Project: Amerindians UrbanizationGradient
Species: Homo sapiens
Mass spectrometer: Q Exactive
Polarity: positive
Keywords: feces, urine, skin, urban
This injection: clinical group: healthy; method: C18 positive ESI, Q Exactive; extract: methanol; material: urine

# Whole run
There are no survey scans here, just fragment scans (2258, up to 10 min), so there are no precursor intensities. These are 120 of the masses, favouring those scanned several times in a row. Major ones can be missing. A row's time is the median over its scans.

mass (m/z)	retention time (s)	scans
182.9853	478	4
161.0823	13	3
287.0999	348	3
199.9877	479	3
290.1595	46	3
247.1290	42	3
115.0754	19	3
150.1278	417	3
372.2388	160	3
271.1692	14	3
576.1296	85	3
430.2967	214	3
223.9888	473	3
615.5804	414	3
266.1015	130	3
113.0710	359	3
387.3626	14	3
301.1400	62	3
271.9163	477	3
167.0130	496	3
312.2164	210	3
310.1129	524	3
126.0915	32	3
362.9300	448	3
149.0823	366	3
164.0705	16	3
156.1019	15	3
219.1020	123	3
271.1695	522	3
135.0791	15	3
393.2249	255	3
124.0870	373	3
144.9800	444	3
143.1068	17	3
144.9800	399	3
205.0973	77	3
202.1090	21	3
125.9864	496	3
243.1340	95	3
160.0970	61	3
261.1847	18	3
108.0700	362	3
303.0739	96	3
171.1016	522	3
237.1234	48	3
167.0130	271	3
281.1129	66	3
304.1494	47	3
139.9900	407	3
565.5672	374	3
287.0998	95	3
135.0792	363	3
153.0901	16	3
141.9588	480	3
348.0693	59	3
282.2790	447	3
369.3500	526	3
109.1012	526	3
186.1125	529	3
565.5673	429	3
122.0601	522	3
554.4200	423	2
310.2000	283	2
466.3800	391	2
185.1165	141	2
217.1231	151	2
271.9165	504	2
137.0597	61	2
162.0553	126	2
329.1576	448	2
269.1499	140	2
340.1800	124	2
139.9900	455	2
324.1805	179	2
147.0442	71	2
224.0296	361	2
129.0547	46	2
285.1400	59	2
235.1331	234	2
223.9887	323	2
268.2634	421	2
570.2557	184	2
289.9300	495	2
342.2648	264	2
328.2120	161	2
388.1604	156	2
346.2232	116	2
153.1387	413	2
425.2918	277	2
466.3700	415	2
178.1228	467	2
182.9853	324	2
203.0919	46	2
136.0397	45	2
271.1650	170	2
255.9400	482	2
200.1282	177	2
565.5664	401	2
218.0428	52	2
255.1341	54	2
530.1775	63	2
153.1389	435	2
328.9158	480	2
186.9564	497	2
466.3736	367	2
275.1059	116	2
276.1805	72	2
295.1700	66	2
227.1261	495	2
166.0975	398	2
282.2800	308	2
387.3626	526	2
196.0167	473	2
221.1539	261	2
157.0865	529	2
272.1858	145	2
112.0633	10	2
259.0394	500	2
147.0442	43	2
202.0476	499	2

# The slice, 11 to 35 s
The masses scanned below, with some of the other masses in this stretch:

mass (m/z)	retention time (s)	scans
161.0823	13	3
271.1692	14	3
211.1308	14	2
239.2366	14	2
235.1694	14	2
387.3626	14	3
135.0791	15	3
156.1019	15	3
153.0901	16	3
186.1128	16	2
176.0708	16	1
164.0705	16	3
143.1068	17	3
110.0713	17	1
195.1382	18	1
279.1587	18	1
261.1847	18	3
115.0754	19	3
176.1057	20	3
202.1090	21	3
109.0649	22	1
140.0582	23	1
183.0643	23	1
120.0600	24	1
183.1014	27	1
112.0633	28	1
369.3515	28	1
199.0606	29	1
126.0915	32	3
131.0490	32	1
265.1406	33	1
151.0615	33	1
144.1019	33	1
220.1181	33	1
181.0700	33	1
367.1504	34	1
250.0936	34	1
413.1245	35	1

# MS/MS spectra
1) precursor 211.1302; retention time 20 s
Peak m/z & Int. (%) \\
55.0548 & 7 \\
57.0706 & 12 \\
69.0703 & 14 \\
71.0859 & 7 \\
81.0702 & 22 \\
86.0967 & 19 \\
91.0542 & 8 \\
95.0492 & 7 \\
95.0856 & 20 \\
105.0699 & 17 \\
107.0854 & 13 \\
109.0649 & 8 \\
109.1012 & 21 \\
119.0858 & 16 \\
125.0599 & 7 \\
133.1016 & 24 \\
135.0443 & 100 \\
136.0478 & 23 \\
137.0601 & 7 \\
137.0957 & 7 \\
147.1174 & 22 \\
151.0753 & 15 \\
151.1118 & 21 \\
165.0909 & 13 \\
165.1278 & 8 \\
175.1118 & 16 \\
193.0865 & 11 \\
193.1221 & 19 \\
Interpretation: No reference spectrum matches. No confident formula. By mass alone: 86.0967 C5H12N+, 71.0859 C5H11+, 69.0703 C5H9+, 57.0706 C4H9+, 55.0548 C4H7+. Commonly read as 86.0967 (leucine or isoleucine immonium), though other structures fit.

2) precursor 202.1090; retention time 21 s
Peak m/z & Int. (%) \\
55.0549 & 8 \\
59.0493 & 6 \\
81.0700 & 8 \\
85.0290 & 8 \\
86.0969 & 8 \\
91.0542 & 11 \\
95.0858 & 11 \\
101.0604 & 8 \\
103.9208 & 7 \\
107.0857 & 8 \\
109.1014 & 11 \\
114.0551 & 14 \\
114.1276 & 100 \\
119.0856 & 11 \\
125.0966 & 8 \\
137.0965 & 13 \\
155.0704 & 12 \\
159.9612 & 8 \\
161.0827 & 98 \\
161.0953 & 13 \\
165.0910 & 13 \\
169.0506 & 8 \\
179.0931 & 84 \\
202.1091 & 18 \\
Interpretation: Ion formula C10H12N5+; adduct and structure open. A better scan would help confirm this. Some main peaks are unassigned, so the spectrum may be mixed.

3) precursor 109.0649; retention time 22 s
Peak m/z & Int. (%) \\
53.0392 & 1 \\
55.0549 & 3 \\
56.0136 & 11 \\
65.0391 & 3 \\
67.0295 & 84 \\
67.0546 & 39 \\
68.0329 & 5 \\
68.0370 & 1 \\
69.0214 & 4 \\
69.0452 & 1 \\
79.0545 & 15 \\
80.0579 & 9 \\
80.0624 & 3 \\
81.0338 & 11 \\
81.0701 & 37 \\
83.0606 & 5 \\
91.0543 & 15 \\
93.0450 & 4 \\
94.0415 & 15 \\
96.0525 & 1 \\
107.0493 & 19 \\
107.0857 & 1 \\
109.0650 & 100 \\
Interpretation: Ion formula C7H9O+; adduct and structure open. May be an in-source fragment.
Peaks:
55.0549 C4H7+ (loss of C3H2O)
65.0391 C5H5+ (loss of C2H4O)
67.0546 C5H7+ (loss of C2H2O)
79.0545 C6H7+ (loss of CH2O)
81.0338 C5H5O+ (loss of C2H4)
81.0701 C6H9+ (loss of CO)
91.0543 C7H7+ (loss of H2O)
94.0415 C6H6O+•
109.0650 precursor

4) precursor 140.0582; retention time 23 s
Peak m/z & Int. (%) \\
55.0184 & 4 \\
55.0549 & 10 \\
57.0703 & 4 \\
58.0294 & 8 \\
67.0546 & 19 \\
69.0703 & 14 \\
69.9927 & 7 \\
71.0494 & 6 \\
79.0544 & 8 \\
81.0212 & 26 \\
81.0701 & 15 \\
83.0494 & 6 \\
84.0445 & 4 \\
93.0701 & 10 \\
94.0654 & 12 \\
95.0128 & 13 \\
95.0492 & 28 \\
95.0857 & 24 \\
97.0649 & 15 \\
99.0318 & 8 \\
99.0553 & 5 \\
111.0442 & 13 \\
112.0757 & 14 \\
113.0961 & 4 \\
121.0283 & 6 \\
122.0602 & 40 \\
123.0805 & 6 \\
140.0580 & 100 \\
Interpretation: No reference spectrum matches. No confident formula. By mass alone: 99.0553 C4H7N2O+, 95.0128 C5H3O2+, 94.0654 C6H8N+, 84.0445 C4H6NO+, 83.0494 C5H7O+, 79.0544 C6H7+, 71.0494 C4H7O+, 67.0546 C5H7+.

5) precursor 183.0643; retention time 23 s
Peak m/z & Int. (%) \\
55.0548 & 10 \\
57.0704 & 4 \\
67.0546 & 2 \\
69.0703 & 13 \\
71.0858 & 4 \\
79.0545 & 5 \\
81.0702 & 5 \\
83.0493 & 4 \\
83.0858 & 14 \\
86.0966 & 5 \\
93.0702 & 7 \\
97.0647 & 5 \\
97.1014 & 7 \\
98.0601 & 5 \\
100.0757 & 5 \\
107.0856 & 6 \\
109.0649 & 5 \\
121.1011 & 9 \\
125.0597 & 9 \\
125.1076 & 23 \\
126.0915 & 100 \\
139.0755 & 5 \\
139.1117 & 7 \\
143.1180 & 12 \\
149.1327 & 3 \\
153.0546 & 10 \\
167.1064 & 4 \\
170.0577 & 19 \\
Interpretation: Tentative composition C9H11O4+. A better scan would help confirm this. Some main peaks are unassigned, so the spectrum may be mixed.

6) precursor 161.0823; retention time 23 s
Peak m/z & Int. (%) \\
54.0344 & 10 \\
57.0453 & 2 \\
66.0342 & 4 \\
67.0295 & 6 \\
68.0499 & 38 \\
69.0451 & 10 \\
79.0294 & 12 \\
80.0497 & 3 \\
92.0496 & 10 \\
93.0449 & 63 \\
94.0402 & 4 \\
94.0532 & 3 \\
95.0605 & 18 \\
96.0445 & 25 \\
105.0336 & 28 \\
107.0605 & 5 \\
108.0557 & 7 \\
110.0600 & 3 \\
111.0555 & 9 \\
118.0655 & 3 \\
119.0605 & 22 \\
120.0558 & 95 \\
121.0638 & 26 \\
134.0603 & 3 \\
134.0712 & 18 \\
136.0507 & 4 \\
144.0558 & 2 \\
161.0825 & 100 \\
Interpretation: Tentative composition C8H9N4+.
Peaks:
54.0344 C3H4N+
66.0342 C4H4N+ (loss of C4H5N3)
67.0295 C3H3N2+ (loss of C5H6N2)
68.0499 C4H6N+ (loss of C4H3N3)
69.0451 C3H5N2+ (loss of C5H4N2)
79.0294 C4H3N2+ (loss of C4H6N2)
92.0496 C6H6N+ (loss of C2H3N3)
93.0449 C5H5N2+ (loss of C3H4N2)
95.0605 C5H7N2+ (loss of C3H2N2)
107.0605 C6H7N2+ (loss of C2H2N2)
108.0557 C5H6N3+ (loss of C3H3N)
119.0605 C7H7N2+ (loss of CH2N2)
120.0558 C6H6N3+ (loss of C2H3N)
121.0638 C6H7N3+•
134.0712 C7H8N3+ (loss of HCN)
161.0825 precursor

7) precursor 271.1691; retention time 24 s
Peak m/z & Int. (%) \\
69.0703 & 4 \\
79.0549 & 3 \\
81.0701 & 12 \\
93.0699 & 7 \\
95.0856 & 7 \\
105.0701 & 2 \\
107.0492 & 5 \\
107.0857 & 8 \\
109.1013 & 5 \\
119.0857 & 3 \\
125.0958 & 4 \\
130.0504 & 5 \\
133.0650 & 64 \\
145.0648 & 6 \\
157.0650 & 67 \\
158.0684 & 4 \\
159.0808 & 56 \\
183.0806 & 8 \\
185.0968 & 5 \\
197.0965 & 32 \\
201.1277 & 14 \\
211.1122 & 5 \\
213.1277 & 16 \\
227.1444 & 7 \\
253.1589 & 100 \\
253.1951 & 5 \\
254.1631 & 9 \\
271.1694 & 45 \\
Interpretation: [M+H]+ of C18H22O2; probably Estrone, CC12CCC3c4ccc(O)cc4CCC3C1CCC2=O or a near isomer. Likely class: Steroids and steroid derivatives.
Peaks:
69.0703 C5H9+
81.0701 C6H9+
93.0699 C7H9+
95.0856 C7H11+
107.0492 C7H7O+
107.0857 C8H11+
109.1013 C8H13+
125.0958 C8H13O+
133.0650 C9H9O+
145.0648 C10H9O+
157.0650 C11H9O+
159.0808 C11H11O+
183.0806 C13H11O+ (loss of C5H12O)
185.0968 C13H13O+ (loss of C5H10O)
197.0965 C14H13O+ (loss of C4H10O)
201.1277 C14H17O+ (loss of C4H6O)
211.1122 C15H15O+ (loss of C3H8O)
213.1277 C15H17O+ (loss of C3H6O)
227.1444 C16H19O+ (loss of C2H4O)
253.1589 C18H21O+ (loss of H2O)
271.1694 precursor
Ranked candidates for C18H22O2 [M+H]+:
26% Estrone, CC12CCC3c4ccc(O)cc4CCC3C1CCC2=O
5% CC12CCC(=O)C1C1CCc3cc(O)ccc3C1CC2
3% CC12CCC3c4ccc(O)cc4CCC3C1CC(=O)C2
3% CC12CCC3c4ccc(O)cc4CCC3C1CC1OC12
63% other

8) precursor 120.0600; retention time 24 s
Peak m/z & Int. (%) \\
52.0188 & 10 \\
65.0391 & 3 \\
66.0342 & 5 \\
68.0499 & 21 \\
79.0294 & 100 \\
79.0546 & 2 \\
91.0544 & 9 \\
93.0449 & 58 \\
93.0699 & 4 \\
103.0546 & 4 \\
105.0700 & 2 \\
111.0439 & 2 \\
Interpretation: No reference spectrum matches. No confident formula.

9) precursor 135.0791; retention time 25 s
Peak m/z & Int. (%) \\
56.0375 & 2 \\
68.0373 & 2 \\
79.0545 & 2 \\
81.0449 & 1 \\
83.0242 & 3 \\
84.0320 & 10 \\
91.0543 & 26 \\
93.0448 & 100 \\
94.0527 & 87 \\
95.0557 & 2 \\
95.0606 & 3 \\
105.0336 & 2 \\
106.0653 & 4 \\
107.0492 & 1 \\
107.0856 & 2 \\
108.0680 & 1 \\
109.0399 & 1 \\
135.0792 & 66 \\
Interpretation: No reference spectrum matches. No confident formula. By mass alone: 93.0448 C5H5N2+, 91.0543 C7H7+. Commonly read as 91.0543 (benzyl or tropylium), though other structures fit.

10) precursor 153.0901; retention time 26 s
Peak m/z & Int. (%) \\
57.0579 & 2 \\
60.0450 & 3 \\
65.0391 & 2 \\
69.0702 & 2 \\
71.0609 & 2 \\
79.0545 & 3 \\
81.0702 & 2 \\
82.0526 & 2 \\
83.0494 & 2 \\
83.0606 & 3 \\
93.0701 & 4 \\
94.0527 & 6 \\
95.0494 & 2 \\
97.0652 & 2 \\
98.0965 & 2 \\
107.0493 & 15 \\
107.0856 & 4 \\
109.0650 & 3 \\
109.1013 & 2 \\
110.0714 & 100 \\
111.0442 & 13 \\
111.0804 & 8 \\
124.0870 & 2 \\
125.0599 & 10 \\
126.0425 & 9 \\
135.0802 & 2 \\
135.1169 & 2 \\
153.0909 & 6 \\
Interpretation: Ion C9H13O2+, likely [M+H]+ of C9H12O2; structure open.

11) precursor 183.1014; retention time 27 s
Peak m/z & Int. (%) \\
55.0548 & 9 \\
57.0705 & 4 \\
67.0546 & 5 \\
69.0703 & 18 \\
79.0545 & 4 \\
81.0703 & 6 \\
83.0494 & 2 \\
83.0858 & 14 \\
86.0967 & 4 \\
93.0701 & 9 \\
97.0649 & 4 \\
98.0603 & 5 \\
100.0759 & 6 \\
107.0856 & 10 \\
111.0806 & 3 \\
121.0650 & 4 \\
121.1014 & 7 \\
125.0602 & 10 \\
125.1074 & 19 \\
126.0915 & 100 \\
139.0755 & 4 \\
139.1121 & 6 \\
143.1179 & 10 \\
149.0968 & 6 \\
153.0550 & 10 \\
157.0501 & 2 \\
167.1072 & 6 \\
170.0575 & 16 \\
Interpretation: Tentative composition C10H15O3+. A better scan would help confirm this. Some main peaks are unassigned, so the spectrum may be mixed.

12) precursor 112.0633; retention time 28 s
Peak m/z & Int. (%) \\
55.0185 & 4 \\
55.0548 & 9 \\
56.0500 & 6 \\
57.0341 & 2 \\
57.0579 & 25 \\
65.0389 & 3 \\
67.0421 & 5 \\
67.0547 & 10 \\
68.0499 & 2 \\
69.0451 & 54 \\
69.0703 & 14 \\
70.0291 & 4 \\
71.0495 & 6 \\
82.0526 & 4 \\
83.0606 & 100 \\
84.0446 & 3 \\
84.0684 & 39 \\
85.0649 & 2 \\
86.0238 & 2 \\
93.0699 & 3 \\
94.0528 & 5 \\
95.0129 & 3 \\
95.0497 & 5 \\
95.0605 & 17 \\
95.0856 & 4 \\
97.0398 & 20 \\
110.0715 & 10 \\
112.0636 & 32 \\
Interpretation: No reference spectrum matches. No confident formula. Losses from the precursor: CO to 84.0684. By mass alone: 97.0398 C4H5N2O+, 95.0605 C5H7N2+, 83.0606 C4H7N2+, 71.0495 C4H7O+, 69.0451 C3H5N2+, 67.0547 C5H7+, 56.0500 C3H6N+, 55.0548 C4H7+.

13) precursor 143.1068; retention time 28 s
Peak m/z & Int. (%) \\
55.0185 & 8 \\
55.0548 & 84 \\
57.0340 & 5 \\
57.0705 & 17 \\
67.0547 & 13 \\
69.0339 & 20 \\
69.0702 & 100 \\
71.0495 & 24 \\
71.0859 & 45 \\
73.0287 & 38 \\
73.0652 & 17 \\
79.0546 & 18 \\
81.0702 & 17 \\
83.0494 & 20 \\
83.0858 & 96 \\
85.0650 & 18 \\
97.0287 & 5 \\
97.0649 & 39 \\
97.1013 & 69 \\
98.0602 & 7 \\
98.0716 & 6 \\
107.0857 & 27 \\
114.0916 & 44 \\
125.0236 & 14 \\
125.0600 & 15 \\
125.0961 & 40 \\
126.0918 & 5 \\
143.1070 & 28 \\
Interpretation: Ion C8H15O2+, likely [M+H]+ of C8H14O2; structure open.
Peaks:
55.0185 C3H3O+ (loss of C5H12O)
55.0548 C4H7+ (loss of C4H8O2)
57.0340 C3H5O+ (loss of C5H10O)
57.0705 C4H9+ (loss of C4H6O2)
67.0547 C5H7+ (loss of C3H8O2)
69.0339 C4H5O+ (loss of C4H10O)
69.0702 C5H9+ (loss of C3H6O2)
71.0495 C4H7O+ (loss of C4H8O)
71.0859 C5H11+ (loss of C3H4O2)
73.0287 C3H5O2+ (loss of C5H10)
73.0652 C4H9O+ (loss of C4H6O)
79.0546 C6H7+
81.0702 C6H9+ (loss of C2H6O2)
83.0494 C5H7O+ (loss of C3H8O)
83.0858 C6H11+ (loss of C2H4O2)
85.0650 C5H9O+ (loss of C3H6O)
97.0649 C6H9O+ (loss of C2H6O)
97.1013 C7H13+ (loss of CH2O2)
107.0857 C8H11+ (loss of 2 H2O)
125.0961 C8H13O+ (loss of H2O)
143.1070 precursor
Ranked candidates for C8H14O2 [M+H]+:
10% CCCC1CCCC(=O)O1
90% other

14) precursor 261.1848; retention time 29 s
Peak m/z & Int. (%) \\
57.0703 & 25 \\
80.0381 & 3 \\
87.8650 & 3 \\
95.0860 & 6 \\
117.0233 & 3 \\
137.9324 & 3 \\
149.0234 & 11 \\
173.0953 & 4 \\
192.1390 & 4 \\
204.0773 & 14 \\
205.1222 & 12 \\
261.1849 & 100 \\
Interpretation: Ion formula C17H25O2+; adduct and structure open. A better scan would help confirm this.
Peaks:
57.0703 C4H9+
95.0860 C7H11+
173.0953 C12H13O+ (loss of C5H12O)
205.1222 C13H17O2+ (loss of C4H8)
261.1849 precursor

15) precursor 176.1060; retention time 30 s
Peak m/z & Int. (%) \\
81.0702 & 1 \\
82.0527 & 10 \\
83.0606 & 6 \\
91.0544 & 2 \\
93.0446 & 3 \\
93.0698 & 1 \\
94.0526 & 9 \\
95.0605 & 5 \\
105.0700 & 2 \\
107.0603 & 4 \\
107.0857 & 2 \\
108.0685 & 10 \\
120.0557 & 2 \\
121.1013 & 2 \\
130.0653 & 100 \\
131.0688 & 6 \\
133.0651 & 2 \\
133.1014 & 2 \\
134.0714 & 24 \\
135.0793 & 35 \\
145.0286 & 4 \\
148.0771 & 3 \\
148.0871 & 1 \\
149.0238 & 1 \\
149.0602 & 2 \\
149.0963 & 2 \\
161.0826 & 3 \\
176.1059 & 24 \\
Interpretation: Tentative composition C11H14NO+. This spectrum alone may not be enough to confirm it.
Peaks:
130.0653 C9H8N+ (loss of C2H6O)
176.1059 precursor

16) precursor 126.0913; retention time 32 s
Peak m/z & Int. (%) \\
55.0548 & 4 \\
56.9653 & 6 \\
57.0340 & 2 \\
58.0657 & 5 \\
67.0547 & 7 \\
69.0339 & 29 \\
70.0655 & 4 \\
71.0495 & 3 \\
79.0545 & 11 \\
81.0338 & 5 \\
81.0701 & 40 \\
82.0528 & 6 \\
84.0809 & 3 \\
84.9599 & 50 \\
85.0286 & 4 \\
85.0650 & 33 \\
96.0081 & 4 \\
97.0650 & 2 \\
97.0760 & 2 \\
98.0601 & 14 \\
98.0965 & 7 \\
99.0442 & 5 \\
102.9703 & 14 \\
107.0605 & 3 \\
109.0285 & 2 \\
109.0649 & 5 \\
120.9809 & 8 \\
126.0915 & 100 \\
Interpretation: Ion formula C7H12NO+; adduct and structure open.
Peaks:
55.0548 C4H7+ (loss of C3H5NO)
57.0340 C3H5O+ (loss of C4H7N)
58.0657 C3H8N+ (loss of C4H4O)
67.0547 C5H7+ (loss of C2H5NO)
69.0339 C4H5O+ (loss of C3H7N)
70.0655 C4H8N+ (loss of C3H4O)
71.0495 C4H7O+ (loss of C3H5N)
79.0545 C6H7+ (loss of CH5NO)
81.0338 C5H5O+ (loss of C2H7N)
81.0701 C6H9+ (loss of CH3NO)
84.0809 C5H10N+ (loss of C2H2O)
85.0650 C5H9O+ (loss of C2H3N)
98.0601 C5H8NO+ (loss of C2H4)
98.0965 C6H12N+ (loss of CO)
109.0649 C7H9O+ (loss of NH3)
126.0915 precursor

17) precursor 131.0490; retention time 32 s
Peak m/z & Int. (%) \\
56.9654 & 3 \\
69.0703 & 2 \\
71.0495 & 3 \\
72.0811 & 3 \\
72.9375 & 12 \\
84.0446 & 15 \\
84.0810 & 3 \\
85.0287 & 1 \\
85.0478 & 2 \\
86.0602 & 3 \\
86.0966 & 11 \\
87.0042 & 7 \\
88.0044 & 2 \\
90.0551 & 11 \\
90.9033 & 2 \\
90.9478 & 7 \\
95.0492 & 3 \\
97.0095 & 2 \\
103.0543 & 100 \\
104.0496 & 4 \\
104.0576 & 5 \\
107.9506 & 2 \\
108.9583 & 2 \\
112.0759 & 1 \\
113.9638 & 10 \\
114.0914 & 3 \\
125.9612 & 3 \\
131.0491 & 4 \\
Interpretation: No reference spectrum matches. No confident formula. Losses from the precursor: CO to 103.0543. By mass alone: 103.0543 C8H7+.

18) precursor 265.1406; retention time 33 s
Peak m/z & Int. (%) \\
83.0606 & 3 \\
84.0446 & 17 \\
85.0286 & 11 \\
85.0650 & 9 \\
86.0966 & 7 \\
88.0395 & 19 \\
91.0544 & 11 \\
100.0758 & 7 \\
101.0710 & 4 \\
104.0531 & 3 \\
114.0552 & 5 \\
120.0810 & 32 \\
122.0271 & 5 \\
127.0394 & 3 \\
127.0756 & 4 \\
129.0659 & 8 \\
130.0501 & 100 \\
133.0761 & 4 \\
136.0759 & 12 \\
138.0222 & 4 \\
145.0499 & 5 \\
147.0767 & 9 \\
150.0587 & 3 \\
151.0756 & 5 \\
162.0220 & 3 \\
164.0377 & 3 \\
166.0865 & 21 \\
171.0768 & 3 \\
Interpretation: Ion formula C10H21N2O6+; adduct and structure open. This ion alone may not settle the call.
Peaks:
84.0446 C4H6NO+
85.0286 C4H5O2+
85.0650 C5H9O+
86.0966 C5H12N+
88.0395 C3H6NO2+
91.0544 C7H7+
100.0758 C5H10NO+
114.0552 C5H8NO2+
120.0810 C8H10N+
127.0756 C7H11O2+
129.0659 C5H9N2O2+
130.0501 C5H8NO3+
136.0759 C8H10NO+
145.0499 C6H9O4+
147.0767 C5H11N2O3+
151.0756 C9H11O2+
166.0865 C9H12NO2+

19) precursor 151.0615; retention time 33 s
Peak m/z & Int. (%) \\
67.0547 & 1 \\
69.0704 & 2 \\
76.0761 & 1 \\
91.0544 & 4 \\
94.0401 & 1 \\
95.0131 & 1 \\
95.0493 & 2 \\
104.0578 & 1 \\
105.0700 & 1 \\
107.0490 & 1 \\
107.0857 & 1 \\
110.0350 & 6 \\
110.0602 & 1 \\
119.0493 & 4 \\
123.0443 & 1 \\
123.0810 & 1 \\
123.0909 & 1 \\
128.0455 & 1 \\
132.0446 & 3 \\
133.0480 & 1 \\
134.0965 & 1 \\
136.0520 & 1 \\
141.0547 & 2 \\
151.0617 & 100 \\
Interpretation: Ion formula C6H7N4O+; adduct and structure open.

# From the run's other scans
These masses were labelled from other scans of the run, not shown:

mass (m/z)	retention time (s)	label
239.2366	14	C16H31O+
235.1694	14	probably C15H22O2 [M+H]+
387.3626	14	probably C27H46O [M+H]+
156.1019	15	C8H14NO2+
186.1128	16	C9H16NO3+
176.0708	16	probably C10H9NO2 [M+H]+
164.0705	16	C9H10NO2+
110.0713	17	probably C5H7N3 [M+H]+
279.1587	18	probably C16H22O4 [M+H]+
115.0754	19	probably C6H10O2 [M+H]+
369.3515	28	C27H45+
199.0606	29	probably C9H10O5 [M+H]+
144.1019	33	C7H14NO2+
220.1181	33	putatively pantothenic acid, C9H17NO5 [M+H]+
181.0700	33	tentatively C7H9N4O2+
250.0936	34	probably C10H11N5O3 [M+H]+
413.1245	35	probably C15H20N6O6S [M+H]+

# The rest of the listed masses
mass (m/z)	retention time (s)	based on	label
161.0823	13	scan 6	tentatively C8H9N4+
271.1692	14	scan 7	likely Estrone or an isomer, C18H22O2 [M+H]+
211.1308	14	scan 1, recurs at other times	unknown (perhaps background, or a peak's tail)
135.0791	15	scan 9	unknown
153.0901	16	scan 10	probably C9H12O2 [M+H]+
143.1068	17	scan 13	probably C8H14O2 [M+H]+
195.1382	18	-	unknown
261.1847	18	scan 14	probably C17H25O2+
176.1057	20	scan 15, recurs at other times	tentatively C11H14NO+ (perhaps background, or a peak's tail)
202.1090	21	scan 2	probably C10H12N5+ (the spectrum may be mixed)
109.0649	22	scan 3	C7H9O+
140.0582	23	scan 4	unknown
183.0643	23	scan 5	tentatively C9H11O4+ (the spectrum may be mixed)
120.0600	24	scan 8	unknown
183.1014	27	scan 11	tentatively C10H15O3+ (the spectrum may be mixed)
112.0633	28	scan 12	unknown
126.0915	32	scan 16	C7H12NO+
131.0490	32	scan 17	unknown
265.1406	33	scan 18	probably C10H21N2O6+
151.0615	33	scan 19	probably C6H7N4O+
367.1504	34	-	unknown